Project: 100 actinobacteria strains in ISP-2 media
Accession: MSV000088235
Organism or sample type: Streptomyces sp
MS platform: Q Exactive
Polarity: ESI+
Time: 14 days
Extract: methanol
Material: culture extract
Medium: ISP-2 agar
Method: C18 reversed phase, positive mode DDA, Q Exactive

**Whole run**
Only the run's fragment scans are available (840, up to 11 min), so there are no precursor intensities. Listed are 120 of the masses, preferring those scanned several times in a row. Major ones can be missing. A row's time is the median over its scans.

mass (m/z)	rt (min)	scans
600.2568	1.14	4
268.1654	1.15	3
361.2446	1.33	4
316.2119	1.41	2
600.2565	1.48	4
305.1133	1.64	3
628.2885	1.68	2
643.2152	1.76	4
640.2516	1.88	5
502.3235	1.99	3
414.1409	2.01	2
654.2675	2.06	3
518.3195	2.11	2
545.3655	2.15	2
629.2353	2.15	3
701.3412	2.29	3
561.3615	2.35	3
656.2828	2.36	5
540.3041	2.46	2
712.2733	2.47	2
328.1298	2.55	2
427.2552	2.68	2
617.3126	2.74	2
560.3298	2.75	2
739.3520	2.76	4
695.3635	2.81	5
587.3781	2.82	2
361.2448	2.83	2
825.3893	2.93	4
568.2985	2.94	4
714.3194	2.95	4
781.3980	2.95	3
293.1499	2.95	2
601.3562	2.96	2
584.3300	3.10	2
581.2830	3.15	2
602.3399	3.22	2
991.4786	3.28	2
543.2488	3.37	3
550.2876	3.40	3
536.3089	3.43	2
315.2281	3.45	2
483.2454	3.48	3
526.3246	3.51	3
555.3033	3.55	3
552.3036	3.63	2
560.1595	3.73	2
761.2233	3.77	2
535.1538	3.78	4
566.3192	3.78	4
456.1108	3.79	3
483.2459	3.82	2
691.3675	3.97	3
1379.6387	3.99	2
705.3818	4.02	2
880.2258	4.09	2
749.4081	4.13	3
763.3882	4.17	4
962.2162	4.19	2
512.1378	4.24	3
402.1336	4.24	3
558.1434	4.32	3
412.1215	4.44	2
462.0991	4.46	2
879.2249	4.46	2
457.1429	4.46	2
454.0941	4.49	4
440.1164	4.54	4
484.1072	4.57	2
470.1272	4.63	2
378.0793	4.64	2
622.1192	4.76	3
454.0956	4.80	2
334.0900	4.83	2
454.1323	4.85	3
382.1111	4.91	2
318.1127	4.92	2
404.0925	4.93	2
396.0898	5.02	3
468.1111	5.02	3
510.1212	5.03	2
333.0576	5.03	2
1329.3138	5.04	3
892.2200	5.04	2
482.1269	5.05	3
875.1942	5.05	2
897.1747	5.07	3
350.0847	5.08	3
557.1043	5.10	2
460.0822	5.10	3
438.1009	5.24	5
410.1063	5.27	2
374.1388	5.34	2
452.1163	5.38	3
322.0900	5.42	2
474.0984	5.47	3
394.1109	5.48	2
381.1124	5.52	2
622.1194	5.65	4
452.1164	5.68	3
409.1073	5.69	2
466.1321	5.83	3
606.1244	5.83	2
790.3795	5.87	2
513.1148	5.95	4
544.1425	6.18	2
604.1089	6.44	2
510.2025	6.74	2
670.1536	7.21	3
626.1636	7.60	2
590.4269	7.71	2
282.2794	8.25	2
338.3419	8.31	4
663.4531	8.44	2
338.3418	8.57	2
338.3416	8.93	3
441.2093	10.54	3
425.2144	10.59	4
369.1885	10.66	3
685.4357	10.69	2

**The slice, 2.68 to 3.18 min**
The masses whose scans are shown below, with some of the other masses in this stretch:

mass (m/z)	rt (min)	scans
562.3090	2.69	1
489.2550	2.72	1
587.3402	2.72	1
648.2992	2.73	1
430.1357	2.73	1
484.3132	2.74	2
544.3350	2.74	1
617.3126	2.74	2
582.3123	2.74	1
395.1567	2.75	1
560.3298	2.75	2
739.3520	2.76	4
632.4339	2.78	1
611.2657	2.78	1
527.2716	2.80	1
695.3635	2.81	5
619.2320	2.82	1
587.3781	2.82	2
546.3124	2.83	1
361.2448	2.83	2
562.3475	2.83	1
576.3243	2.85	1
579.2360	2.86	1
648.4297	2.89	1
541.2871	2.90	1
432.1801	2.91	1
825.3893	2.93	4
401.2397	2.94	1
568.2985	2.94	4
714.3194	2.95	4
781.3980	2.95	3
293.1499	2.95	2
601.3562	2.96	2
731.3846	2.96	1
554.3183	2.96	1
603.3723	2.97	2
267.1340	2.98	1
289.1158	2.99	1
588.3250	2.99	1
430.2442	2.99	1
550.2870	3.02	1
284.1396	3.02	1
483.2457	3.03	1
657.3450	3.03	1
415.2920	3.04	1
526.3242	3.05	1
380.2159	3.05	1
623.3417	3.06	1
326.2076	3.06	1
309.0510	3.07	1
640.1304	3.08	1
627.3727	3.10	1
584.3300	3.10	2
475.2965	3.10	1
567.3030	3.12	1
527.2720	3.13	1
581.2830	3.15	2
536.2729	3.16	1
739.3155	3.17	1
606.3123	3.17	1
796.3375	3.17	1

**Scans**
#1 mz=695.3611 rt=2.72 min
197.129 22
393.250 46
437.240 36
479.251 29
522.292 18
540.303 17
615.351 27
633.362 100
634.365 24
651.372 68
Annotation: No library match. No confident formula. Losses from the precursor: CO2 to 651.372.

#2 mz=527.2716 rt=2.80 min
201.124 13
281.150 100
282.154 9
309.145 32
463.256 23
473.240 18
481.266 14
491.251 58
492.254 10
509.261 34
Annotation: Ion formula probably C24H39N4O9+. This ion alone may not settle the call. Estimated probability 0.68.
Annotated peaks:
  201.124 C9H17N2O3+
  281.150 C14H21N2O4+
  309.145 C15H21N2O5+
  463.256 C23H35N4O6+ loss of CH2O2 + H2O
  473.240 C24H33N4O6+ loss of 3 H2O
  481.266 C23H37N4O7+ loss of CH2O2
  491.251 C24H35N4O7+ loss of 2 H2O
  509.261 C24H37N4O8+ loss of H2O

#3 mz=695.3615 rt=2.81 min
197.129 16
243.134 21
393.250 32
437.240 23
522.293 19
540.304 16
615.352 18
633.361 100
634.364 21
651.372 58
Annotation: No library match. No confident formula. Losses from the precursor: CO2 to 651.372.

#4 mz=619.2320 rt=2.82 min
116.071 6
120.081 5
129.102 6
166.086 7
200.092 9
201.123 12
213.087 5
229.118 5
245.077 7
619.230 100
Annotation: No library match. Ranked ion formulas (unconfirmed): C30H39N2O10S+, score 0.13. Small ions: 129.102 C6H13N2O+, 120.081 C8H10N+, 116.071 C5H10NO2+. Often a marker: 120.081 (phenylalanine immonium); isomers are possible.

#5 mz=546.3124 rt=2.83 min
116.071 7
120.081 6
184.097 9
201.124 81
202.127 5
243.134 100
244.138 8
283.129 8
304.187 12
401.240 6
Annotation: C24H44N5O9+; most likely C24H43N5O9 as [M+H]+. No structure assigned. Estimated probability 0.92. Likely class: Fatty Acyls.
Possible structures for C24H43N5O9 [M+H]+ (probability):
  CC(=O)N(O)CCCCCNC(=O)CCC(=O)N(O)CCCCCNC(=O)CCC(=O)N(O)CCCC=O (in silico): 16%
  CC(=O)N(O)CCCCCNC(=O)CCC(=O)N(O)CCCCCNC(=O)CCC(=O)NCCCC(=O)O (in silico): 4%
  not listed: 80%
Annotated peaks:
  116.071 C5H10NO2+
  120.081 C8H10N+
  184.097 C9H14NO3+
  201.124 C9H17N2O3+
  243.134 C11H19N2O4+
  283.129 C13H19N2O5+
  304.187 C13H26N3O5+
  401.240 C18H33N4O6+

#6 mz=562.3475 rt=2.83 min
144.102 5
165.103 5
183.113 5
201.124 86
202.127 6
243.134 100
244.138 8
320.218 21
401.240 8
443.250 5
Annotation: Likely CC(=O)N(O)CCCCCNC(=O)CCC(=O)N(O)CCCCCNC(=O)CCC(=O)N(O)CCCCCO (C25H47N5O9, [M+H]+). Estimated probability 0.74. Likely class: Fatty Acyls.
Possible structures for C25H47N5O9 [M+H]+ (probability):
  CC(=O)N(O)CCCCCNC(=O)CCC(=O)N(O)CCCCCNC(=O)CCC(=O)N(O)CCCCCO: 74%
  not listed: 26%
Annotated peaks:
  144.102 C7H14NO2+ (piece *CCCCCN(O)C(C)=O)
  165.103 C9H13N2O+
  183.113 C9H15N2O2+
  201.124 C9H17N2O3+ (piece *CC(=O)NCCCCCN(O)C(C)=O)
  243.134 C11H19N2O4+
  320.218 C14H30N3O5+
  401.240 C18H33N4O6+ (piece *CC(=O)NCCCCCN(O)C(=O)CCC(=O)NCCCCCN(O)C(C)=O)
  443.250 C20H35N4O7+

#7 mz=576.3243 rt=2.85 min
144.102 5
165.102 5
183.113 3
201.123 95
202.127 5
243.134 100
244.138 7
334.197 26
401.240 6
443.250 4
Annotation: C25H45N5O10, seen as [M+H]+. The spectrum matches MFO-1, CC(=O)N(O)CCCCCN=C(O)CCC(=O)N(O)CCCCCN=C(O)CCC(=O)N(O)CCCCC(=O)O (MSI level 2). Belongs to Fatty Acyls.
Annotated peaks:
  144.102 C7H14NO2+ (piece *CCCCCN(O)C(C)=O)
  165.102 C9H13N2O+
  183.113 C9H15N2O2+
  201.123 C9H17N2O3+ (piece *CC(O)=NCCCCCN(O)C(C)=O)
  243.134 C11H19N2O4+ (piece *C(=O)CCC(O)=NCCCCCN(O)C(C)=O)
  334.197 C14H28N3O6+ (piece *N(O)CCCCCN=C(O)CCC(=O)N(O)CCCCC(=O)O)
  443.250 C20H35N4O7+

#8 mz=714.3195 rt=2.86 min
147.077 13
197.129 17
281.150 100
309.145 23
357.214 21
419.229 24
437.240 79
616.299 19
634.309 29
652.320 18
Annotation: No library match. Ranked ion formulas (unconfirmed): C31H48N5O14+, score 0.15. Small ions: 147.077 C5H11N2O3+.

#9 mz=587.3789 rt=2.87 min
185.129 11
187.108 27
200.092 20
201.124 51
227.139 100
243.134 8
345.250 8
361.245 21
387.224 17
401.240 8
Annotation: [M+H]+ of C27H50N6O8; best candidate, uncertain: CC(=O)NCCCCCNC(=O)CCC(=O)N(O)CCCCCNC(=O)CCC(=O)N(O)CCCCCNC(C)=O. Estimated probability 0.54. Likely class: Fatty Acyls.
Possible structures for C27H50N6O8 [M+H]+ (probability):
  CC(=O)NCCCCCNC(=O)CCC(=O)N(O)CCCCCNC(=O)CCC(=O)N(O)CCCCCNC(C)=O: 54%
  CC(=O)NCCCCCNC(=O)CCC(=O)NCCCCCN(O)C(=O)CCC(=O)NCCCCCN(O)C(C)=O: 12%
  not listed: 34%
Annotated peaks:
  185.129 C9H17N2O2+
  187.108 C8H15N2O3+
  200.092 C9H14NO4+
  201.124 C9H17N2O3+
  227.139 C11H19N2O3+
  243.134 C11H19N2O4+
  345.250 C16H33N4O4+
  361.245 C16H33N4O5+
  387.224 C17H31N4O6+
  401.240 C18H33N4O6+

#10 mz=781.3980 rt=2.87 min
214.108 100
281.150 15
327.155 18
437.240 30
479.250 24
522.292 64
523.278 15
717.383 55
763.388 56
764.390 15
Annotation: Ion formula probably C36H57N6O13+. This ion alone may not settle the call. Estimated probability 0.65.
Annotated peaks:
  214.108 C10H16NO4+
  281.150 C14H21N2O4+
  327.155 C15H23N2O6+
  717.383 C35H53N6O10+ loss of CH2O2 + H2O
  763.388 C36H55N6O12+ loss of H2O

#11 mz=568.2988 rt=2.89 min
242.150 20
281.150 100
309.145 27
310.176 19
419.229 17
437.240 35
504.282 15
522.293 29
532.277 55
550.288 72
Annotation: Ion formula probably C26H42N5O9+. This scan alone may not settle the call. Estimated probability 0.70.
Annotated peaks:
  242.150 C11H20N3O3+
  281.150 C14H21N2O4+
  309.145 C15H21N2O5+
  310.176 C15H24N3O4+
  419.229 C21H31N4O5+
  437.240 C21H33N4O6+
  504.282 C25H38N5O6+ loss of CH2O2 + H2O
  522.293 C25H40N5O7+ loss of CH2O2
  532.277 C26H38N5O7+ loss of 2 H2O
  550.288 C26H40N5O8+ loss of H2O

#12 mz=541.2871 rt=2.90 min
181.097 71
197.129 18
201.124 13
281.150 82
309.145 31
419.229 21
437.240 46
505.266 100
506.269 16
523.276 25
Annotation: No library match. Ranked ion formulas (unconfirmed): C25H41N4O9+, score 0.78. The first would be C25H40N4O9 as [M+H]+. Assuming C25H41N4O9+: fragment formulas: 523.276 C25H39N4O8+, 505.266 C25H37N4O7+, 437.240 C21H33N4O6+, 419.229 C21H31N4O5+, 309.145 C15H21N2O5+, 281.150 C14H21N2O4+, 201.124 C9H17N2O3+, 197.129 C10H17N2O2+, 181.097 C9H13N2O2+. Losses from the precursor: H2O to 523.276, 2 H2O to 505.266.

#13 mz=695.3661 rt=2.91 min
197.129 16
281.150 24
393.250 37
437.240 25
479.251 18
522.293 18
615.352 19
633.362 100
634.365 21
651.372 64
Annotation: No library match. No confident formula.

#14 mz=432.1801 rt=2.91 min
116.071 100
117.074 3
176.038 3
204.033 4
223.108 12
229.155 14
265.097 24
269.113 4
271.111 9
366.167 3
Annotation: C18H30N3O7S+; most likely C18H29N3O7S as [M+H]+. No structure assigned. Estimated probability 0.98. Likely class: Carboxylic acids and derivatives.
Annotated peaks:
  116.071 C5H10NO2+
  223.108 C11H15N2O3+
  229.155 C11H21N2O3+
  265.097 C16H13N2O2+
  271.111 C12H19N2O3S+

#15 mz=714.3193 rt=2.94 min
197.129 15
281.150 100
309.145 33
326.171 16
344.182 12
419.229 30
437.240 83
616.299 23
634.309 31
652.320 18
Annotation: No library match. No confident formula.

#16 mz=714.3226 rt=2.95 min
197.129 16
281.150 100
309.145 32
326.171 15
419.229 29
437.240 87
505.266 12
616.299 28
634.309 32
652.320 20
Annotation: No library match. No confident formula.

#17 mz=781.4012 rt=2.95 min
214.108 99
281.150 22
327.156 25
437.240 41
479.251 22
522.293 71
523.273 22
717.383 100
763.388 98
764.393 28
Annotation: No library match. No confident formula.

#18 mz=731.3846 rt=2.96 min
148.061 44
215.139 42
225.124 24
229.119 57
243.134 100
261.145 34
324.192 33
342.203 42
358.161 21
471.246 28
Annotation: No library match. No confident formula. Small ions: 148.061 C5H10NO4+.

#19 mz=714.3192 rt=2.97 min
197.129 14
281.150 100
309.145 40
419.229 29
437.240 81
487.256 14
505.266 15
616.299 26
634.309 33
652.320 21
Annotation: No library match. No confident formula.

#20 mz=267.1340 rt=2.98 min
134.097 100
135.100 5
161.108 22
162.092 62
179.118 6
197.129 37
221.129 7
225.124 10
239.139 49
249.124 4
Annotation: C13H19N2O4+; most likely C13H18N2O4 as [M+H]+. No structure assigned. Estimated probability 0.91. Likely class: Carboxylic acids and derivatives.
Possible structures for C13H18N2O4 [M+H]+ (probability):
  CC(=O)NC(CCCCn1cccc1C=O)C(=O)O (in silico): 19%
  not listed: 81%
Annotated peaks:
  134.097 C9H12N+
  161.108 C10H13N2+
  162.092 C10H12NO+
  179.118 C10H15N2O+ loss of C3H4O3
  197.129 C10H17N2O2+ loss of C3H2O2
  221.129 C12H17N2O2+ loss of CH2O2
  225.124 C11H17N2O3+ loss of C2H2O
  239.139 C12H19N2O3+ loss of CO

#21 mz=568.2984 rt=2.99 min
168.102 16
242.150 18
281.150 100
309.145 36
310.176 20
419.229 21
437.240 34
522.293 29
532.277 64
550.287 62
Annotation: C26H42N5O9+; most likely C26H41N5O9 as [M+H]+. No structure assigned. Estimated probability 0.86. Likely class: Polypeptides. This scan alone may not settle the call.
Annotated peaks:
  168.102 C9H14NO2+
  242.150 C11H20N3O3+
  281.150 C14H21N2O4+
  309.145 C15H21N2O5+
  310.176 C15H24N3O4+
  437.240 C21H33N4O6+
  522.293 C25H40N5O7+ loss of CH2O2
  532.277 C26H38N5O7+ loss of 2 H2O
  550.287 C26H40N5O8+ loss of H2O

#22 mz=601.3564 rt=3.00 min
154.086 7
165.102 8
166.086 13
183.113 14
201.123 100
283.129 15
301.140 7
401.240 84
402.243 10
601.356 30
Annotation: [M+H]+, C27H48N6O9, O=C1CCC(=O)N(O)CCCCCNC(=O)CCC(=O)N(O)CCCCCNC(=O)CCC(=O)N(O)CCCCCN1, deferrioxamine E [level 2]. Compound class: Phenylpropanoids and polyketides / Macrolactams.
Annotated peaks:
  154.086 C8H12NO2+
  165.102 C9H13N2O+
  166.086 C9H12NO2+
  183.113 C9H15N2O2+
  201.123 C9H17N2O3+
  283.129 C13H19N2O5+
  301.140 C13H21N2O6+
  401.240 C18H33N4O6+
  601.356 C27H49N6O9+ precursor

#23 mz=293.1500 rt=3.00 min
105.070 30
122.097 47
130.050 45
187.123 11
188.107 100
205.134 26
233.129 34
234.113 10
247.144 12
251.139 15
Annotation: [M+H]+ of C15H20N2O4; best candidate, uncertain: 2-acetamido-5-oxo-5-(2-phenylethylamino)pentanoic acid, CC(=O)NC(CCC(=O)NCCc1ccccc1)C(=O)O. Estimated probability 0.69. Likely class: Carboxylic acids and derivatives.
Possible structures for C15H20N2O4 [M+H]+ (probability):
  2-acetamido-5-oxo-5-(2-phenylethylamino)pentanoic acid, CC(=O)NC(CCC(=O)NCCc1ccccc1)C(=O)O: 69%
  not listed: 31%
Annotated peaks:
  105.070 C8H9+
  122.097 C8H12N+
  130.050 C5H8NO3+
  187.123 C12H15N2+
  188.107 C12H14NO+
  205.134 C12H17N2O+ loss of C3H4O3
  233.129 C13H17N2O2+ loss of C2H4O2
  234.113 C13H16NO3+ loss of C2H5NO
  247.144 C14H19N2O2+ loss of CH2O2
  251.139 C13H19N2O3+ loss of C2H2O

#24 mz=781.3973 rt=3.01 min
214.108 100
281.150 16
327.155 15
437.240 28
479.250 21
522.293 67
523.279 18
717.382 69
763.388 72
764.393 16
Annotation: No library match. No confident formula. Losses from the precursor: H2O to 763.388, CH2O2 + H2O to 717.382.

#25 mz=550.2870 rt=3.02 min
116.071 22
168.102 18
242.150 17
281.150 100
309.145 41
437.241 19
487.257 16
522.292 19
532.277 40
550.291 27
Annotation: Elutes with scan 21, and together they fit one molecule, C26H41N5O9, as [M+H]+ there and [M+H-H2O]+ here. So this ion is probably C26H40N5O8+.
Annotated peaks:
  116.071 C5H10NO2+
  168.102 C9H14NO2+
  242.150 C11H20N3O3+
  281.150 C14H21N2O4+
  309.145 C15H21N2O5+
  487.257 C25H35N4O6+ loss of CH5NO2
  522.292 C25H40N5O7+ loss of CO
  532.277 C26H38N5O7+ loss of H2O
  550.291 C26H40N5O8+ precursor

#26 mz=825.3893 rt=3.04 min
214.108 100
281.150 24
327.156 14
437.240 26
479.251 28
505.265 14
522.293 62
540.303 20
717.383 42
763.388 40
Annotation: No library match. No confident formula.

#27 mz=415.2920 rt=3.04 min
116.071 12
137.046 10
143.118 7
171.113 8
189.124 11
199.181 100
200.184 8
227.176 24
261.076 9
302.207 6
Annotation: C20H39N4O5+; most likely C20H38N4O5 as [M+H]+. No structure assigned. Estimated probability 0.95. Likely class: Polypeptides.
Annotated peaks:
  116.071 C5H10NO2+
  137.046 C5H5N4O+
  143.118 C7H15N2O+
  171.113 C8H15N2O2+
  189.124 C8H17N2O3+
  199.181 C11H23N2O+
  227.176 C12H23N2O2+
  302.207 C14H28N3O4+

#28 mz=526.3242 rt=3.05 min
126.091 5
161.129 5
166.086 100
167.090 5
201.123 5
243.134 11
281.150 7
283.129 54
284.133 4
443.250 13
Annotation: C25H44N5O7+; most likely C25H43N5O7 as [M+H]+. No structure assigned. Estimated probability 0.72.
Annotated peaks:
  126.091 C7H12NO+
  161.129 C7H17N2O2+
  166.086 C9H12NO2+
  201.123 C9H17N2O3+
  243.134 C11H19N2O4+
  281.150 C14H21N2O4+
  283.129 C13H19N2O5+
  443.250 C20H35N4O7+ loss of C5H9N

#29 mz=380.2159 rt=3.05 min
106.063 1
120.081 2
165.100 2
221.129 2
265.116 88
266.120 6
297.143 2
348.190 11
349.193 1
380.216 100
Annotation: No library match. Ranked ion formulas (unconfirmed): C17H31N3NaO5+, score 0.10. Losses from the precursor: CH4O to 348.190.

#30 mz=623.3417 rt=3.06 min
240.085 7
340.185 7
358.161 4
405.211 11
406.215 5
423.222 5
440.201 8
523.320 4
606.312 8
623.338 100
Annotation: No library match. No confident formula.

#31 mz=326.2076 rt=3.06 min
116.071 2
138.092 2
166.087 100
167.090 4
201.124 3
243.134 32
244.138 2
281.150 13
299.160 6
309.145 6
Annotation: Formula only (level 4): C16H27N3O4, [M+H]+.
Annotated peaks:
  166.087 C9H12NO2+
  243.134 C11H19N2O4+ loss of C5H9N
  281.150 C14H21N2O4+ loss of C2H7N

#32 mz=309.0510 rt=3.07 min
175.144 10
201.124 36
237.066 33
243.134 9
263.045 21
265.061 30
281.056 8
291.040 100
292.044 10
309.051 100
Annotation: C16H9N2O5+; most likely C16H8N2O5 as [M+H]+. No structure assigned. Estimated probability 0.90.
Possible structures for C16H8N2O5 [M+H]+ (probability):
  Pirenoxine, O=C(O)c1cc(O)c2c3nc4ccccc4oc-3cc(=O)c2n1: 49%
  not listed: 51%
Annotated peaks:
  237.066 C14H9N2O2+ loss of C2O3
  265.061 C15H9N2O3+ loss of CO2
  281.056 C15H9N2O4+ loss of CO
  309.051 C16H9N2O5+ precursor

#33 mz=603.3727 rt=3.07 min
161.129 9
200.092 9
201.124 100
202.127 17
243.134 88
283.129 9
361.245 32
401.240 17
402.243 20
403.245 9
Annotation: [M+H]+ of C27H50N6O9; probably CC(=O)NCCCCCN(O)C(=O)CCC(=O)NCCCCCN(O)C(=O)CCC(=O)NCCCCCN(O)C(C)=O or a near isomer. Estimated probability 0.71. Likely class: Fatty Acyls.
Possible structures for C27H50N6O9 [M+H]+ (probability):
  CC(=O)NCCCCCN(O)C(=O)CCC(=O)NCCCCCN(O)C(=O)CCC(=O)NCCCCCN(O)C(C)=O: 18%
  not listed: 82%
Annotated peaks:
  161.129 C7H17N2O2+
  200.092 C9H14NO4+
  201.124 C9H17N2O3+
  243.134 C11H19N2O4+
  283.129 C13H19N2O5+
  361.245 C16H33N4O5+
  401.240 C18H33N4O6+

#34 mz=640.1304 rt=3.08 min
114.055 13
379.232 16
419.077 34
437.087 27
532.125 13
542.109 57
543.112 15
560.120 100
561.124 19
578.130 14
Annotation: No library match. Ranked ion formulas (unconfirmed): C30H26NO15+, score 0.83. Assuming C30H26NO15+: assigned ions: 578.130 C29H24NO12+, 560.120 C29H22NO11+, 542.109 C29H20NO10+, 532.125 C28H22NO10+, 437.087 C23H17O9+, 419.077 C23H15O8+.

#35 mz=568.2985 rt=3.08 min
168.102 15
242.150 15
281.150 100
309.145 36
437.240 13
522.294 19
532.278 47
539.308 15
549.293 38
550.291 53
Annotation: C26H42N5O9+; most likely C26H41N5O9 as [M+H]+. No structure assigned. Estimated probability 0.84. Likely class: Polypeptides. This scan alone may not settle the call.
Annotated peaks:
  168.102 C9H14NO2+
  242.150 C11H20N3O3+
  281.150 C14H21N2O4+
  309.145 C15H21N2O5+
  437.240 C21H33N4O6+
  522.294 C25H40N5O7+ loss of CH2O2
  532.278 C26H38N5O7+ loss of 2 H2O

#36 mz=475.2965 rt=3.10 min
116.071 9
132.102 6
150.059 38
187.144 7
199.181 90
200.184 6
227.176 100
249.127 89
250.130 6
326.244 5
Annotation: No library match. No confident formula. Small ions: 132.102 C6H14NO2+, 116.071 C5H10NO2+.

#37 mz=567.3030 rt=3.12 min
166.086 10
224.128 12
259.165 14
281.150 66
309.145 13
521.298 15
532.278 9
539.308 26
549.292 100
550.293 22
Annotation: Ion formula probably C27H43N4O9+. This ion alone may not settle the call. Estimated probability 0.75.
Annotated peaks:
  166.086 C9H12NO2+
  224.128 C12H18NO3+
  259.165 C12H23N2O4+
  281.150 C14H21N2O4+
  309.145 C15H21N2O5+
  521.298 C26H41N4O7+ loss of CH2O2
  539.308 C26H43N4O8+ loss of CO
  549.292 C27H41N4O8+ loss of H2O

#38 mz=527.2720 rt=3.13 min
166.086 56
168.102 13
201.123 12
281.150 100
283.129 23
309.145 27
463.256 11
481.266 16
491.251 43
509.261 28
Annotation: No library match. Ranked ion formulas (unconfirmed): C24H39N4O9+, score 0.55. The first would be C24H38N4O9 as [M+H]+. Assuming C24H39N4O9+: fragments: 509.261 C24H37N4O8+, 491.251 C24H35N4O7+, 481.266 C23H37N4O7+, 463.256 C23H35N4O6+, 309.145 C15H21N2O5+, 283.129 C13H19N2O5+, 281.150 C14H21N2O4+, 201.123 C9H17N2O3+, 168.102 C9H14NO2+, 166.086 C9H12NO2+. Losses from the precursor: H2O to 509.261, 2 H2O to 491.251, CH2O2 to 481.266, CH2O2 + H2O to 463.256.

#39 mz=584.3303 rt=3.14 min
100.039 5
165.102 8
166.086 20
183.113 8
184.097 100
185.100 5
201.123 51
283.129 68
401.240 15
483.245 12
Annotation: C27H46N5O9+; most likely C27H45N5O9 as [M+H]+. No structure assigned. Estimated probability 0.78.
Annotated peaks:
  100.039 C4H6NO2+
  165.102 C9H13N2O+
  166.086 C9H12NO2+
  183.113 C9H15N2O2+
  184.097 C9H14NO3+
  201.123 C9H17N2O3+
  283.129 C13H19N2O5+
  401.240 C18H33N4O6+
  483.245 C22H35N4O8+

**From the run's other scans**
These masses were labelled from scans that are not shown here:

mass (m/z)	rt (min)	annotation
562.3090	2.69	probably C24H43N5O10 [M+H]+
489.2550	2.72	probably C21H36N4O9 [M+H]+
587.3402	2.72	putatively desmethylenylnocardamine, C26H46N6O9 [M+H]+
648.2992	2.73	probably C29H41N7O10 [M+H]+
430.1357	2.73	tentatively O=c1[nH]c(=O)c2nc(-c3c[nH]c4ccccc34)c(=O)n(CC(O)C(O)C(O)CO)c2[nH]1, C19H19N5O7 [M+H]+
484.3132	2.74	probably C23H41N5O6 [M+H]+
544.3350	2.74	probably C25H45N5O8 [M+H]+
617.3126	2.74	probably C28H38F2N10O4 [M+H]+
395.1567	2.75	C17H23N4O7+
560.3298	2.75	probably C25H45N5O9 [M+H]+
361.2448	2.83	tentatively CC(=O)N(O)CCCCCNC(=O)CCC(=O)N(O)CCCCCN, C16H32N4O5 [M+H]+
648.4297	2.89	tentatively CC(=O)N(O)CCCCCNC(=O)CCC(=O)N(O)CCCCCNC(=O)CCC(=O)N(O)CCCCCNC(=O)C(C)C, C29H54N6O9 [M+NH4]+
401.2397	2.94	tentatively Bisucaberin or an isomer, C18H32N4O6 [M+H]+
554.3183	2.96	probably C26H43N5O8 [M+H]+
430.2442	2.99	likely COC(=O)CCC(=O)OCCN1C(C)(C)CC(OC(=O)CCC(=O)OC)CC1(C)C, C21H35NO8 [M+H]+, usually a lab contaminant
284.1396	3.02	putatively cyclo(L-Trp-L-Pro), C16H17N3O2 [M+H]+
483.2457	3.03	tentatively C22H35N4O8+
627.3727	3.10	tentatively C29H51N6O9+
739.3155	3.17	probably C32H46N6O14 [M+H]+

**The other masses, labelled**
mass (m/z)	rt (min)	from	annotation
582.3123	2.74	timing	probably [M+Na]+ of the molecule that gives 560.3298 (C25H45N5O9)
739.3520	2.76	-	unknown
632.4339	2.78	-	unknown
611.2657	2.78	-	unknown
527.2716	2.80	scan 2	tentatively C24H39N4O9+
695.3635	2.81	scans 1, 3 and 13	unknown
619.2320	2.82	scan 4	unknown
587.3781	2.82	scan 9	tentatively CC(=O)NCCCCCNC(=O)CCC(=O)N(O)CCCCCNC(=O)CCC(=O)N(O)CCCCCNC(C)=O, C27H50N6O8 [M+H]+
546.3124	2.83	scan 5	probably C24H43N5O9 [M+H]+
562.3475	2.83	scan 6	likely CC(=O)N(O)CCCCCNC(=O)CCC(=O)N(O)CCCCCNC(=O)CCC(=O)N(O)CCCCCO, C25H47N5O9 [M+H]+
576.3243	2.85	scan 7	putatively MFO-1, C25H45N5O10 [M+H]+
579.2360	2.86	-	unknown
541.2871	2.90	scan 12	unknown
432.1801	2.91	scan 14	probably C18H29N3O7S [M+H]+
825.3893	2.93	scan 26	unknown
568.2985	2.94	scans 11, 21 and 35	probably C26H41N5O9 [M+H]+
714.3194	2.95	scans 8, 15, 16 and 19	unknown
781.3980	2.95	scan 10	tentatively C36H57N6O13+
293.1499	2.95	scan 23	tentatively 2-acetamido-5-oxo-5-(2-phenylethylamino)pentanoic acid, C15H20N2O4 [M+H]+
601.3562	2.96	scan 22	putatively deferrioxamine E, C27H48N6O9 [M+H]+
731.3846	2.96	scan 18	unknown
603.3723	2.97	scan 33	likely CC(=O)NCCCCCN(O)C(=O)CCC(=O)NCCCCCN(O)C(=O)CCC(=O)NCCCCCN(O)C(C)=O or an isomer, C27H50N6O9 [M+H]+
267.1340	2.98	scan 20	probably C13H18N2O4 [M+H]+
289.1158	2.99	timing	probably [M+Na]+ of the molecule that gives 267.1340 (C13H18N2O4)
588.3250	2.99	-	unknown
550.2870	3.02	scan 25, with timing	probably [M+H-H2O]+ of the molecule that gives 568.2985 (C26H41N5O9)
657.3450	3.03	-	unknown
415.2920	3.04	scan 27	probably C20H38N4O5 [M+H]+
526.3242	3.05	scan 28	probably C25H43N5O7 [M+H]+
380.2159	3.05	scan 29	unknown
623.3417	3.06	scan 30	unknown
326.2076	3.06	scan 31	probably C16H27N3O4 [M+H]+
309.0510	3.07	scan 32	probably C16H8N2O5 [M+H]+
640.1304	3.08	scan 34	unknown
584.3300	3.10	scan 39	probably C27H45N5O9 [M+H]+
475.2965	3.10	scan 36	unknown
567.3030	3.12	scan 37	tentatively C27H43N4O9+
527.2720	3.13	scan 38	unknown
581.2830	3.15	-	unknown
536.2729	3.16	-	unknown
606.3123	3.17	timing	probably [M+Na]+ of the molecule that gives 584.3300 (C27H45N5O9)
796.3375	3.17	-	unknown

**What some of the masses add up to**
- At 2.75 min, 2 masses probably come from one molecule, C25H45N5O9: 560.3298 [M+H]+ and 582.3123 [M+Na]+.
- At 2.94 min, 2 masses probably come from one molecule, C26H41N5O9: 568.2985 [M+H]+ and 550.2870 [M+H-H2O]+.
- At 2.98 min, 2 masses probably come from one molecule, C13H18N2O4: 267.1340 [M+H]+ and 289.1158 [M+Na]+.
- At 3.10 min, 2 masses probably come from one molecule, C27H45N5O9: 584.3300 [M+H]+ and 606.3123 [M+Na]+.